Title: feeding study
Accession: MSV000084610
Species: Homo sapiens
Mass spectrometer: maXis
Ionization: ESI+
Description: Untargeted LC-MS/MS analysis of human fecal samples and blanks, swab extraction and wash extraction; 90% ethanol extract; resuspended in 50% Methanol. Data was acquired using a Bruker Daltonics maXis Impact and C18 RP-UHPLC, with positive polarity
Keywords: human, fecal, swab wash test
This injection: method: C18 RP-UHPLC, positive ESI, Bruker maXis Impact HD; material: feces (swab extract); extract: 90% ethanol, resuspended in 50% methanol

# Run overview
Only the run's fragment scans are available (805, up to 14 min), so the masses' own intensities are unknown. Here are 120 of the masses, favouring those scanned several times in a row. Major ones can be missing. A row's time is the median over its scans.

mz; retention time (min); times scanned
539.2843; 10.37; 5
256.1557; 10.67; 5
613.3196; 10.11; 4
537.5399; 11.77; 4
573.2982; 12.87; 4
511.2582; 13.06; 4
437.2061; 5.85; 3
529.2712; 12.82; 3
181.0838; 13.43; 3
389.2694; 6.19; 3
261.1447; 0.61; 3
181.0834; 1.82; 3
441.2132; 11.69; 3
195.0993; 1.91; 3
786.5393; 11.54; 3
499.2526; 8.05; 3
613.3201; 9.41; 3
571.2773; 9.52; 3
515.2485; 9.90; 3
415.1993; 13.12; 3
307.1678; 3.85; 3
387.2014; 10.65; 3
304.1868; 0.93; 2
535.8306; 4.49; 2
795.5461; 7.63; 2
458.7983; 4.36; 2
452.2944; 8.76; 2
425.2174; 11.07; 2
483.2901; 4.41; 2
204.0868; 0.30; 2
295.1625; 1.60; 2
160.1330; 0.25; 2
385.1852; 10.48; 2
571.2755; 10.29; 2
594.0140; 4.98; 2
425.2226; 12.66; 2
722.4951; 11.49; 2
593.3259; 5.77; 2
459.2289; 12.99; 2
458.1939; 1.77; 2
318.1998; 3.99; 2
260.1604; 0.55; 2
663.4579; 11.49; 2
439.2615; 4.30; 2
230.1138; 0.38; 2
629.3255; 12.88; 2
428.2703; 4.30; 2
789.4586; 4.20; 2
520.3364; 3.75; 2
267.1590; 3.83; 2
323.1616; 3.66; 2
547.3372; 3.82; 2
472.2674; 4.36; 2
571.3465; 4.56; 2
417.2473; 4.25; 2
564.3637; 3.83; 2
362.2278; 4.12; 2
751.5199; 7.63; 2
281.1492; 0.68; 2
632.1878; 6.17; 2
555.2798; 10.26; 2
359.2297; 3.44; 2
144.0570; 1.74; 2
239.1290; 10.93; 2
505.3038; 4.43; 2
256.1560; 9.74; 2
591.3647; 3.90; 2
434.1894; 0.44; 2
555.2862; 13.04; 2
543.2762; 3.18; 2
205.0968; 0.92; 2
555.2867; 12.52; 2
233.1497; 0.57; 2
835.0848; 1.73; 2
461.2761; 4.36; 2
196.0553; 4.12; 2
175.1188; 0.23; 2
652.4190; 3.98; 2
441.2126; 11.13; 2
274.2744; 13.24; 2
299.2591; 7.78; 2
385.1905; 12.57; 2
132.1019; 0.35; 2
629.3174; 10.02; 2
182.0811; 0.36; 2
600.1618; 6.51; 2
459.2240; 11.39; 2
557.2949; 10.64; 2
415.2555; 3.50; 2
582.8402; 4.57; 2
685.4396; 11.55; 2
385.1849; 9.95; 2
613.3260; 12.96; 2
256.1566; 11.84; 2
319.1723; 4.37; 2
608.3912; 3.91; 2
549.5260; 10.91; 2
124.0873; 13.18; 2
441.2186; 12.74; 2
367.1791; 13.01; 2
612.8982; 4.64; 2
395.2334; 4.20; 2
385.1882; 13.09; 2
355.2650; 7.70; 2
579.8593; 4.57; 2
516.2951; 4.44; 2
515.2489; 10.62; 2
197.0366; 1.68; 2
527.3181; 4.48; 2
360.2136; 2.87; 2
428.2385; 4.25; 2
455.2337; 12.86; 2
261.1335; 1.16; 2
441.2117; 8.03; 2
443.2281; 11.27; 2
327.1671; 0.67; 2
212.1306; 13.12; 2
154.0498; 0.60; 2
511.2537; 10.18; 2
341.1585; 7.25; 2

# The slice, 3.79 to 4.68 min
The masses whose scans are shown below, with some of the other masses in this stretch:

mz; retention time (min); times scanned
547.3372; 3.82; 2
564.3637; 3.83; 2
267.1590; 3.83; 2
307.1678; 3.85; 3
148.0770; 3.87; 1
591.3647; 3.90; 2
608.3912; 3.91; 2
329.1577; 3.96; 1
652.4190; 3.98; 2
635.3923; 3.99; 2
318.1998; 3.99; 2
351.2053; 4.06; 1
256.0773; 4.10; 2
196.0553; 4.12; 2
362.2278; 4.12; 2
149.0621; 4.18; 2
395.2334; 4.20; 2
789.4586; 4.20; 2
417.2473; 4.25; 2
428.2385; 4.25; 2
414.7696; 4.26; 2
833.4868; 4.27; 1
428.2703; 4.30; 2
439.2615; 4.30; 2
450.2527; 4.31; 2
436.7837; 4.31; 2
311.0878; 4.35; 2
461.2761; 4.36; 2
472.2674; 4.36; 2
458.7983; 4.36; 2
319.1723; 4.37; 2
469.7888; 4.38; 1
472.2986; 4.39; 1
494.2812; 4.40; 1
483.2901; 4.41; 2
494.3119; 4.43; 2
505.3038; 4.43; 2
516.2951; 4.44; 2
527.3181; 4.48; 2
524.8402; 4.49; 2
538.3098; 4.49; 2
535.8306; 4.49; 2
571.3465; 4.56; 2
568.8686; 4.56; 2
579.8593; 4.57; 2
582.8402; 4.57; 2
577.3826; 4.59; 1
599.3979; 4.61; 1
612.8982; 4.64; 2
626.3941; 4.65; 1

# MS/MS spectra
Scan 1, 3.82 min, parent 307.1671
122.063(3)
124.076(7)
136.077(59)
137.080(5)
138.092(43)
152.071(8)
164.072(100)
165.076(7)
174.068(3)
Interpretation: The ion is C16H23N2O4+. Estimated probability 0.99.
Assigned peaks:
  124.076 C7H10NO+
  136.077 C8H10NO+
  138.092 C8H12NO+
  152.071 C8H10NO2+
  164.072 C9H10NO2+

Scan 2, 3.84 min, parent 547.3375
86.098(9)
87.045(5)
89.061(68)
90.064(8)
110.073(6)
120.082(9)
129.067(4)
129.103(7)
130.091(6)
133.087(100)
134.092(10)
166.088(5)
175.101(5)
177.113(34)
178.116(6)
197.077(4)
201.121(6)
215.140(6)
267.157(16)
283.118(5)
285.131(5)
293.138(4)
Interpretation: [M+H]+ of C24H50O13, probably dodecaethylene glycol, OCCOCCOCCOCCOCCOCCOCCOCCOCCOCCOCCOCCO. Estimated probability 0.81.
Assigned peaks:
  87.045 C4H7O2+
  89.061 C4H9O2+ from *CCOCCO
  133.087 C6H13O3+ from *CCOCCOCCO
  177.113 C8H17O4+ from *CCOCCOCCOCCO
  267.157 C15H23O4+
  283.118 C14H19O6+
  293.138 C16H21O5+
Possible structures for C24H50O13 [M+H]+ (probability):
  dodecaethylene glycol, OCCOCCOCCOCCOCCOCCOCCOCCOCCOCCOCCOCCO 0.81
  other 0.19

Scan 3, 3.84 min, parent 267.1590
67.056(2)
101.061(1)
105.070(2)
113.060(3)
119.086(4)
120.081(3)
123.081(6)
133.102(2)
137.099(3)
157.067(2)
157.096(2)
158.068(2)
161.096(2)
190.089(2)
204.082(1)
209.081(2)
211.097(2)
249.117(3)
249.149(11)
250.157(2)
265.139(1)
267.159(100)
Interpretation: Losses from the precursor: H2O to 249.149, C4H8 to 211.097. Tentative formulas, best first: C15H23O4+ 0.85. Assuming C15H23O4+: fragment formulas: 249.149 C15H21O3+, 211.097 C11H15O4+, 209.081 C11H13O4+, 161.096 C11H13O+, 133.102 C10H13+, 123.081 C8H11O+, 119.086 C9H11+, 113.060 C6H9O2+, 105.070 C8H9+, 101.061 C5H9O2+.

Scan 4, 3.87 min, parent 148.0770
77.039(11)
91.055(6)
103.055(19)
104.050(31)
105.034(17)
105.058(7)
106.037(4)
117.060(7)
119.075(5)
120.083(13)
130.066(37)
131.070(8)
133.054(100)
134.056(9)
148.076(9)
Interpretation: [M+H]+, C9H9NO, CC1C(=O)Nc2ccccc21, 3-methyl-2-oxindole [level 2] Ambiguous: Cc1c(O)[nH]c2ccccc12 fits too.
Assigned peaks:
  77.039 C6H5+ (loss of C3H5NO)
  91.055 C7H7+ (loss of C2H3NO)
  103.055 C8H7+ (loss of CH3NO)
  104.050 C7H6N+ (loss of C2H4O)
  105.034 C7H5O+ (loss of C2H5N)
  130.066 C9H8N+ (loss of H2O)
  148.076 precursor

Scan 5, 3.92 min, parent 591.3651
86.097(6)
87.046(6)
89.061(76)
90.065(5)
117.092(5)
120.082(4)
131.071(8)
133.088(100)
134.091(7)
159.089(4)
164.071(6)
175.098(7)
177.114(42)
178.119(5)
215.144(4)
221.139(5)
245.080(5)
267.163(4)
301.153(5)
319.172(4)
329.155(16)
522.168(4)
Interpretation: [M+H]+ of C26H54O14, probably HO-PEG13-OH, OCCOCCOCCOCCOCCOCCOCCOCCOCCOCCOCCOCCOCCO. A better scan would help confirm this. Estimated probability 0.79.
Assigned peaks:
  87.046 C4H7O2+
  89.061 C4H9O2+ from *CCOCCO
  117.092 C6H13O2+
  131.071 C6H11O3+
  133.088 C6H13O3+ from *CCOCCOCCO
  175.098 C8H15O4+
  221.139 C10H21O5+ from *CCOCCOCCOCCOCCO
  245.080 C14H13O4+
  319.172 C22H23O2+
Possible structures for C26H54O14 [M+H]+ (probability):
  HO-PEG13-OH, OCCOCCOCCOCCOCCOCCOCCOCCOCCOCCOCCOCCOCCO 0.79
  other 0.21

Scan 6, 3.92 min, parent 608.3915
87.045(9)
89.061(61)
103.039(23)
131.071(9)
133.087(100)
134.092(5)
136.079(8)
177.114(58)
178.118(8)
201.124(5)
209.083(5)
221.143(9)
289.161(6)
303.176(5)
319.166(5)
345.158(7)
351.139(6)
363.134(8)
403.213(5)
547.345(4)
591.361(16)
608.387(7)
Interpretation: Appears at about the same time as scan 5, and together they fit one molecule, C26H54O14, as [M+H]+ there and [M+NH4]+ here. So this ion is probably C26H58NO14+.
Assigned peaks:
  87.045 C4H7O2+
  89.061 C4H9O2+
  103.039 C4H7O3+
  131.071 C6H11O3+
  133.087 C6H13O3+
  209.083 C11H13O4+
  289.161 C21H21O+
  303.176 C22H23O+
  591.361 C26H55O14+ (loss of NH3)
  608.387 precursor

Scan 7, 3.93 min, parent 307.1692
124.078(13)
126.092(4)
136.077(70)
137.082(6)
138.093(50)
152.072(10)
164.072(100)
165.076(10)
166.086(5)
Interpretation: The ion is C16H23N2O4+. Estimated probability 0.99.
Assigned peaks:
  136.077 C8H10NO+
  138.093 C8H12NO+
  166.086 C9H12NO2+

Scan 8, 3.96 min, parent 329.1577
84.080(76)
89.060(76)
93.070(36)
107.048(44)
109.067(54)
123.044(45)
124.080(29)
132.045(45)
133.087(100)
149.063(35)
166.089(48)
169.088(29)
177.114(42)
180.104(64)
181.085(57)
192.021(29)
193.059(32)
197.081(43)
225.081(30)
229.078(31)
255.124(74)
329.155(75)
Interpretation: Fragments with one fitting formula: 93.070 C7H9+, 89.060 C4H9O2+, 84.080 C5H10N+. Often a marker: 89.060 (polyethylene glycol unit), 84.080 (lysine or pipecolate immonium); isomers are possible.

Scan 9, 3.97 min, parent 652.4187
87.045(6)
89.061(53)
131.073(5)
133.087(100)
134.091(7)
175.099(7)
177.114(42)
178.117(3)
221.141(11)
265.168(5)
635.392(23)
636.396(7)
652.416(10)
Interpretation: The ion is C28H62NO15+. Estimated probability 1.00.
Assigned peaks:
  87.045 C4H7O2+
  89.061 C4H9O2+
  133.087 C6H13O3+
  652.416 precursor

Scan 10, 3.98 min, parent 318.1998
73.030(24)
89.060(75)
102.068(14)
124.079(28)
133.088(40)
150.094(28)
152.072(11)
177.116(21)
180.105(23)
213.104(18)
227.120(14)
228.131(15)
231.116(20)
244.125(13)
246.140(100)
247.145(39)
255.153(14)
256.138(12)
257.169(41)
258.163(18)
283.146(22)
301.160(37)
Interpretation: Fragments with one fitting formula: 89.060 C4H9O2+, 73.030 C3H5O2+. Often a marker: 89.060 (polyethylene glycol unit); isomers are possible.

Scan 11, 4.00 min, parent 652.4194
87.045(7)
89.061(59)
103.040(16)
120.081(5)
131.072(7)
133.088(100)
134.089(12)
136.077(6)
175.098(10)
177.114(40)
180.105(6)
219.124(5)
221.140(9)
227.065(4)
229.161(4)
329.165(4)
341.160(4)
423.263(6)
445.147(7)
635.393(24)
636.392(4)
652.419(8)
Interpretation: The ion is C28H62NO15+. Estimated probability 0.98. Likely class: Organooxygen compounds. A better scan would help confirm this.
Assigned peaks:
  87.045 C4H7O2+
  89.061 C4H9O2+
  103.040 C4H7O3+
  131.072 C6H11O3+
  133.088 C6H13O3+
  175.098 C8H15O4+
  219.124 C10H19O5+
  221.140 C10H21O5+
  229.161 C16H21O+
  652.419 precursor

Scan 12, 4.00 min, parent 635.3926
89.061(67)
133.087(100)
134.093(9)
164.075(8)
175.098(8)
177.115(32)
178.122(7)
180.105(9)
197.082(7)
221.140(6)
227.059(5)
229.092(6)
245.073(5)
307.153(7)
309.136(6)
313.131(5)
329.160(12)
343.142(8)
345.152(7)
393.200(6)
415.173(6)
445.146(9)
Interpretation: [M+H]+ of C28H58O15, probably HO-PEG14-OH, OCCOCCOCCOCCOCCOCCOCCOCCOCCOCCOCCOCCOCCOCCO. A better scan would help confirm this. Estimated probability 0.79.
Assigned peaks:
  89.061 C4H9O2+ from *CCOCCO
  133.087 C6H13O3+ from *CCOCCOCCO
  197.082 C10H13O4+
  221.140 C10H21O5+ from *CCOCCOCCOCCOCCO
  229.092 C7H17O8+
  307.153 C17H23O5+
  309.136 C16H21O6+
  313.131 C15H21O7+
  329.160 C16H25O7+
  343.142 C16H23O8+
Possible structures for C28H58O15 [M+H]+ (probability):
  HO-PEG14-OH, OCCOCCOCCOCCOCCOCCOCCOCCOCCOCCOCCOCCOCCOCCO 0.79
  COC(COCCO)COCC(COCC(COCC(COCC(COCC(COCCO)OC)OC)OC)OC)OC 0.03
  other 0.18

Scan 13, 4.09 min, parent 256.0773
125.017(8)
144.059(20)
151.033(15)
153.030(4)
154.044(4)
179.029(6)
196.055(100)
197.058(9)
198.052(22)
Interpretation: Losses from the precursor: C2H4O2 to 196.055.

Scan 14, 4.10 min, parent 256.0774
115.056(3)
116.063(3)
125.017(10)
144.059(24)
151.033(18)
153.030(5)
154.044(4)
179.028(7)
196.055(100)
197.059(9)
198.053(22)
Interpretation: Losses from the precursor: C2H4O2 to 196.055.

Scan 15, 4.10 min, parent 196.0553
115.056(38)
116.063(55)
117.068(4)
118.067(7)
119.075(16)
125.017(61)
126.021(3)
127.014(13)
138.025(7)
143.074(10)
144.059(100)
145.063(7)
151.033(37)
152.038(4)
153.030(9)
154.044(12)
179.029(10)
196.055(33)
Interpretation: Losses from the precursor: C2H2O to 154.044, CH3NO to 151.033.

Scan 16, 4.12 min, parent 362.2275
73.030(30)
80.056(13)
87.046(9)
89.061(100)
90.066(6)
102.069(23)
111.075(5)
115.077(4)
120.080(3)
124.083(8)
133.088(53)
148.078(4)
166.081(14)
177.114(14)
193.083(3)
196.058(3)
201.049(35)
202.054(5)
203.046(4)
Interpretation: Fragments with one fitting formula: 89.061 C4H9O2+, 87.046 C4H7O2+, 73.030 C3H5O2+. Often a marker: 89.061 (polyethylene glycol unit); isomers are possible.

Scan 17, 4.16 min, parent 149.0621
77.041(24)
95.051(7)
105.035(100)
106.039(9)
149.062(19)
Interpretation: Tentative formulas, best first: C6H13O2S+ 0.11.

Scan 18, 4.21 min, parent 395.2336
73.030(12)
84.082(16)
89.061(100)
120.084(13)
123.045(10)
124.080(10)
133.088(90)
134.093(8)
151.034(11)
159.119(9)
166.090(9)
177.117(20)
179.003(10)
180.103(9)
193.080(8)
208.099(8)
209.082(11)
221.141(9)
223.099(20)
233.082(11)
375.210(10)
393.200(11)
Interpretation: Fragments with one fitting formula: 89.061 C4H9O2+, 84.082 C5H10N+, 73.030 C3H5O2+. Often a marker: 89.061 (polyethylene glycol unit), 84.082 (lysine or pipecolate immonium); isomers are possible.

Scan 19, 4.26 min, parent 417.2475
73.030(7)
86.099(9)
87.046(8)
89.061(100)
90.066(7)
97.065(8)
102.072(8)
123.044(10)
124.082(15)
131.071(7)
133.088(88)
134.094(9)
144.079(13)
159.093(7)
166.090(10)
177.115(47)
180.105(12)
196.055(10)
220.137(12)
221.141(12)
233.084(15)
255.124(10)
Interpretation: Probably not a sample metabolite as such: magnesium adduct ion, MgC13H37N4O9+. Estimated probability 0.59.

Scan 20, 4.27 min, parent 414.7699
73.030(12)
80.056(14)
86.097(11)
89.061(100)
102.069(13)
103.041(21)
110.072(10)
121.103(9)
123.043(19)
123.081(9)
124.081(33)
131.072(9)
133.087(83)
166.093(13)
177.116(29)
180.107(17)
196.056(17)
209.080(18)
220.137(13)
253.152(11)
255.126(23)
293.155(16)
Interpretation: Fragments with one fitting formula: 86.097 C5H12N+, 73.030 C3H5O2+.

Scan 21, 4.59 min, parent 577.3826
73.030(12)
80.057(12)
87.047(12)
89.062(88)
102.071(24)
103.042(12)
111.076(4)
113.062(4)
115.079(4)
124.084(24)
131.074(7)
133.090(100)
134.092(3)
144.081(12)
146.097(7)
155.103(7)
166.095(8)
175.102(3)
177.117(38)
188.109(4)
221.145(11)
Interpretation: Fragments with one fitting formula: 146.097 C10H12N+, 144.081 C10H10N+.

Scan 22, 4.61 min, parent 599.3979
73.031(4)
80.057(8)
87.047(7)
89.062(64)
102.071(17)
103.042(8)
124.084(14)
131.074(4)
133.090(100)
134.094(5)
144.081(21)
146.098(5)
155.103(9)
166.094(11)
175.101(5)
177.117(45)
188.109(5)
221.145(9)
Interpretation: Tentative composition C31H55N2O9+. Another ion of the same compound would help confirm this.

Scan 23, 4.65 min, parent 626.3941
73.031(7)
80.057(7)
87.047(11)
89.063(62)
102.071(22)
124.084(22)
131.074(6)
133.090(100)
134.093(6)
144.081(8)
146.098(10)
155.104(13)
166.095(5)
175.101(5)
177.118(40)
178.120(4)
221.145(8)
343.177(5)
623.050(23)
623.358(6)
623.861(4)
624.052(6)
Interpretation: Tentative composition C33H56NO10+. This spectrum alone may not be enough to confirm it.

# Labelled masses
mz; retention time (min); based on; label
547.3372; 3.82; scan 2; likely dodecaethylene glycol, C24H50O13 [M+H]+, usually a lab contaminant
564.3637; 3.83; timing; probably [M+NH4]+ of the molecule that gives 547.3372 (likely dodecaethylene glycol), usually a lab contaminant
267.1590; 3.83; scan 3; not assigned
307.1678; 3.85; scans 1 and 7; C16H23N2O4+
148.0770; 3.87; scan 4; putatively 3-methyl-2-oxindole or an isomer, C9H9NO [M+H]+
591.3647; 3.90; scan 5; likely HO-PEG13-OH, C26H54O14 [M+H]+, usually a lab contaminant
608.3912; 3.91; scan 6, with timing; probably [M+NH4]+ of the molecule that gives 591.3647 (likely HO-PEG13-OH), usually a lab contaminant
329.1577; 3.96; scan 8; not assigned
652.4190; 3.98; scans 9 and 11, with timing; probably [M+NH4]+ of the molecule that gives 635.3923 (likely HO-PEG14-OH), usually a lab contaminant
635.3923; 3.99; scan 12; likely HO-PEG14-OH, C28H58O15 [M+H]+, usually a lab contaminant
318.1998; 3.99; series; probably a PEG-type polymer or detergent, one of a series 44.026 Da apart in neutral mass
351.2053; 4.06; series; probably a PEG-type polymer or detergent, one of a series 44.026 Da apart in neutral mass
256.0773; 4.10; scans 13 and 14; not assigned
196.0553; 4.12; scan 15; not assigned
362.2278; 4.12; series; probably a PEG-type polymer or detergent, one of a series 44.026 Da apart in neutral mass
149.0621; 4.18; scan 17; not assigned
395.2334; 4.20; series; probably a PEG-type polymer or detergent, one of a series 44.026 Da apart in neutral mass
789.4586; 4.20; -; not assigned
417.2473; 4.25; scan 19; probably a magnesium adduct ion, in a PEG-type series, so probably a contaminant
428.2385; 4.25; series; probably a PEG-type polymer or detergent, one of a series 44.026 Da apart in neutral mass
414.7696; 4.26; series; probably a PEG-type polymer or detergent, one of a series 44.026 Da apart in neutral mass
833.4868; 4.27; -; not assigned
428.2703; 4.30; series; probably a PEG-type polymer or detergent, one of a series 44.026 Da apart in neutral mass
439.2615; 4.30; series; probably a PEG-type polymer or detergent, one of a series 44.026 Da apart in neutral mass
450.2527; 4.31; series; probably a PEG-type polymer or detergent, one of a series 44.026 Da apart in neutral mass
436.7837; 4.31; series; probably a PEG-type polymer or detergent, one of a series 44.026 Da apart in neutral mass
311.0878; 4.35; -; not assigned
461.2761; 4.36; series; probably a PEG-type polymer or detergent, one of a series 44.026 Da apart in neutral mass
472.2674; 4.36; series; probably a PEG-type polymer or detergent, one of a series 44.026 Da apart in neutral mass
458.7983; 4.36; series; probably a PEG-type polymer or detergent, one of a series 44.026 Da apart in neutral mass
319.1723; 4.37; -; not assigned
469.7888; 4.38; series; probably a PEG-type polymer or detergent, one of a series 44.026 Da apart in neutral mass
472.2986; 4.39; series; probably a PEG-type polymer or detergent, one of a series 44.026 Da apart in neutral mass
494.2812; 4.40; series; probably a PEG-type polymer or detergent, one of a series 44.026 Da apart in neutral mass
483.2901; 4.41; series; probably a PEG-type polymer or detergent, one of a series 44.026 Da apart in neutral mass
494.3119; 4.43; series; probably a PEG-type polymer or detergent, one of a series 44.026 Da apart in neutral mass
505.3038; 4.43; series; probably a PEG-type polymer or detergent, one of a series 44.026 Da apart in neutral mass
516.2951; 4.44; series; probably a PEG-type polymer or detergent, one of a series 44.026 Da apart in neutral mass
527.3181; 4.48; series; probably a PEG-type polymer or detergent, one of a series 44.026 Da apart in neutral mass
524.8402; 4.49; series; probably a PEG-type polymer or detergent, one of a series 44.026 Da apart in neutral mass
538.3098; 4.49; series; probably a PEG-type polymer or detergent, one of a series 44.026 Da apart in neutral mass
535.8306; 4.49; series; probably a PEG-type polymer or detergent, one of a series 44.026 Da apart in neutral mass
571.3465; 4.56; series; probably a PEG-type polymer or detergent, one of a series 44.026 Da apart in neutral mass
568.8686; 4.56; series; probably a PEG-type polymer or detergent, one of a series 44.026 Da apart in neutral mass
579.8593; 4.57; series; probably a PEG-type polymer or detergent, one of a series 44.026 Da apart in neutral mass
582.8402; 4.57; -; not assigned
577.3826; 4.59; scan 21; not assigned
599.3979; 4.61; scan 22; tentatively C31H55N2O9+
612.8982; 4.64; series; probably a PEG-type polymer or detergent, one of a series 44.026 Da apart in neutral mass
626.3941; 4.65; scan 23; tentatively C33H56NO10+, in a PEG-type series, so probably a contaminant

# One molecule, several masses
- At 3.82 min, 2 masses probably come from one molecule, likely dodecaethylene glycol (C24H50O13), usually a lab contaminant: 547.3372 [M+H]+ and 564.3637 [M+NH4]+.
- At 3.90 min, 2 masses probably come from one molecule, likely HO-PEG13-OH (C26H54O14), usually a lab contaminant: 591.3647 [M+H]+ and 608.3912 [M+NH4]+.
- At 3.99 min, 2 masses probably come from one molecule, likely HO-PEG14-OH (C28H58O15), usually a lab contaminant: 635.3923 [M+H]+ and 652.4190 [M+NH4]+.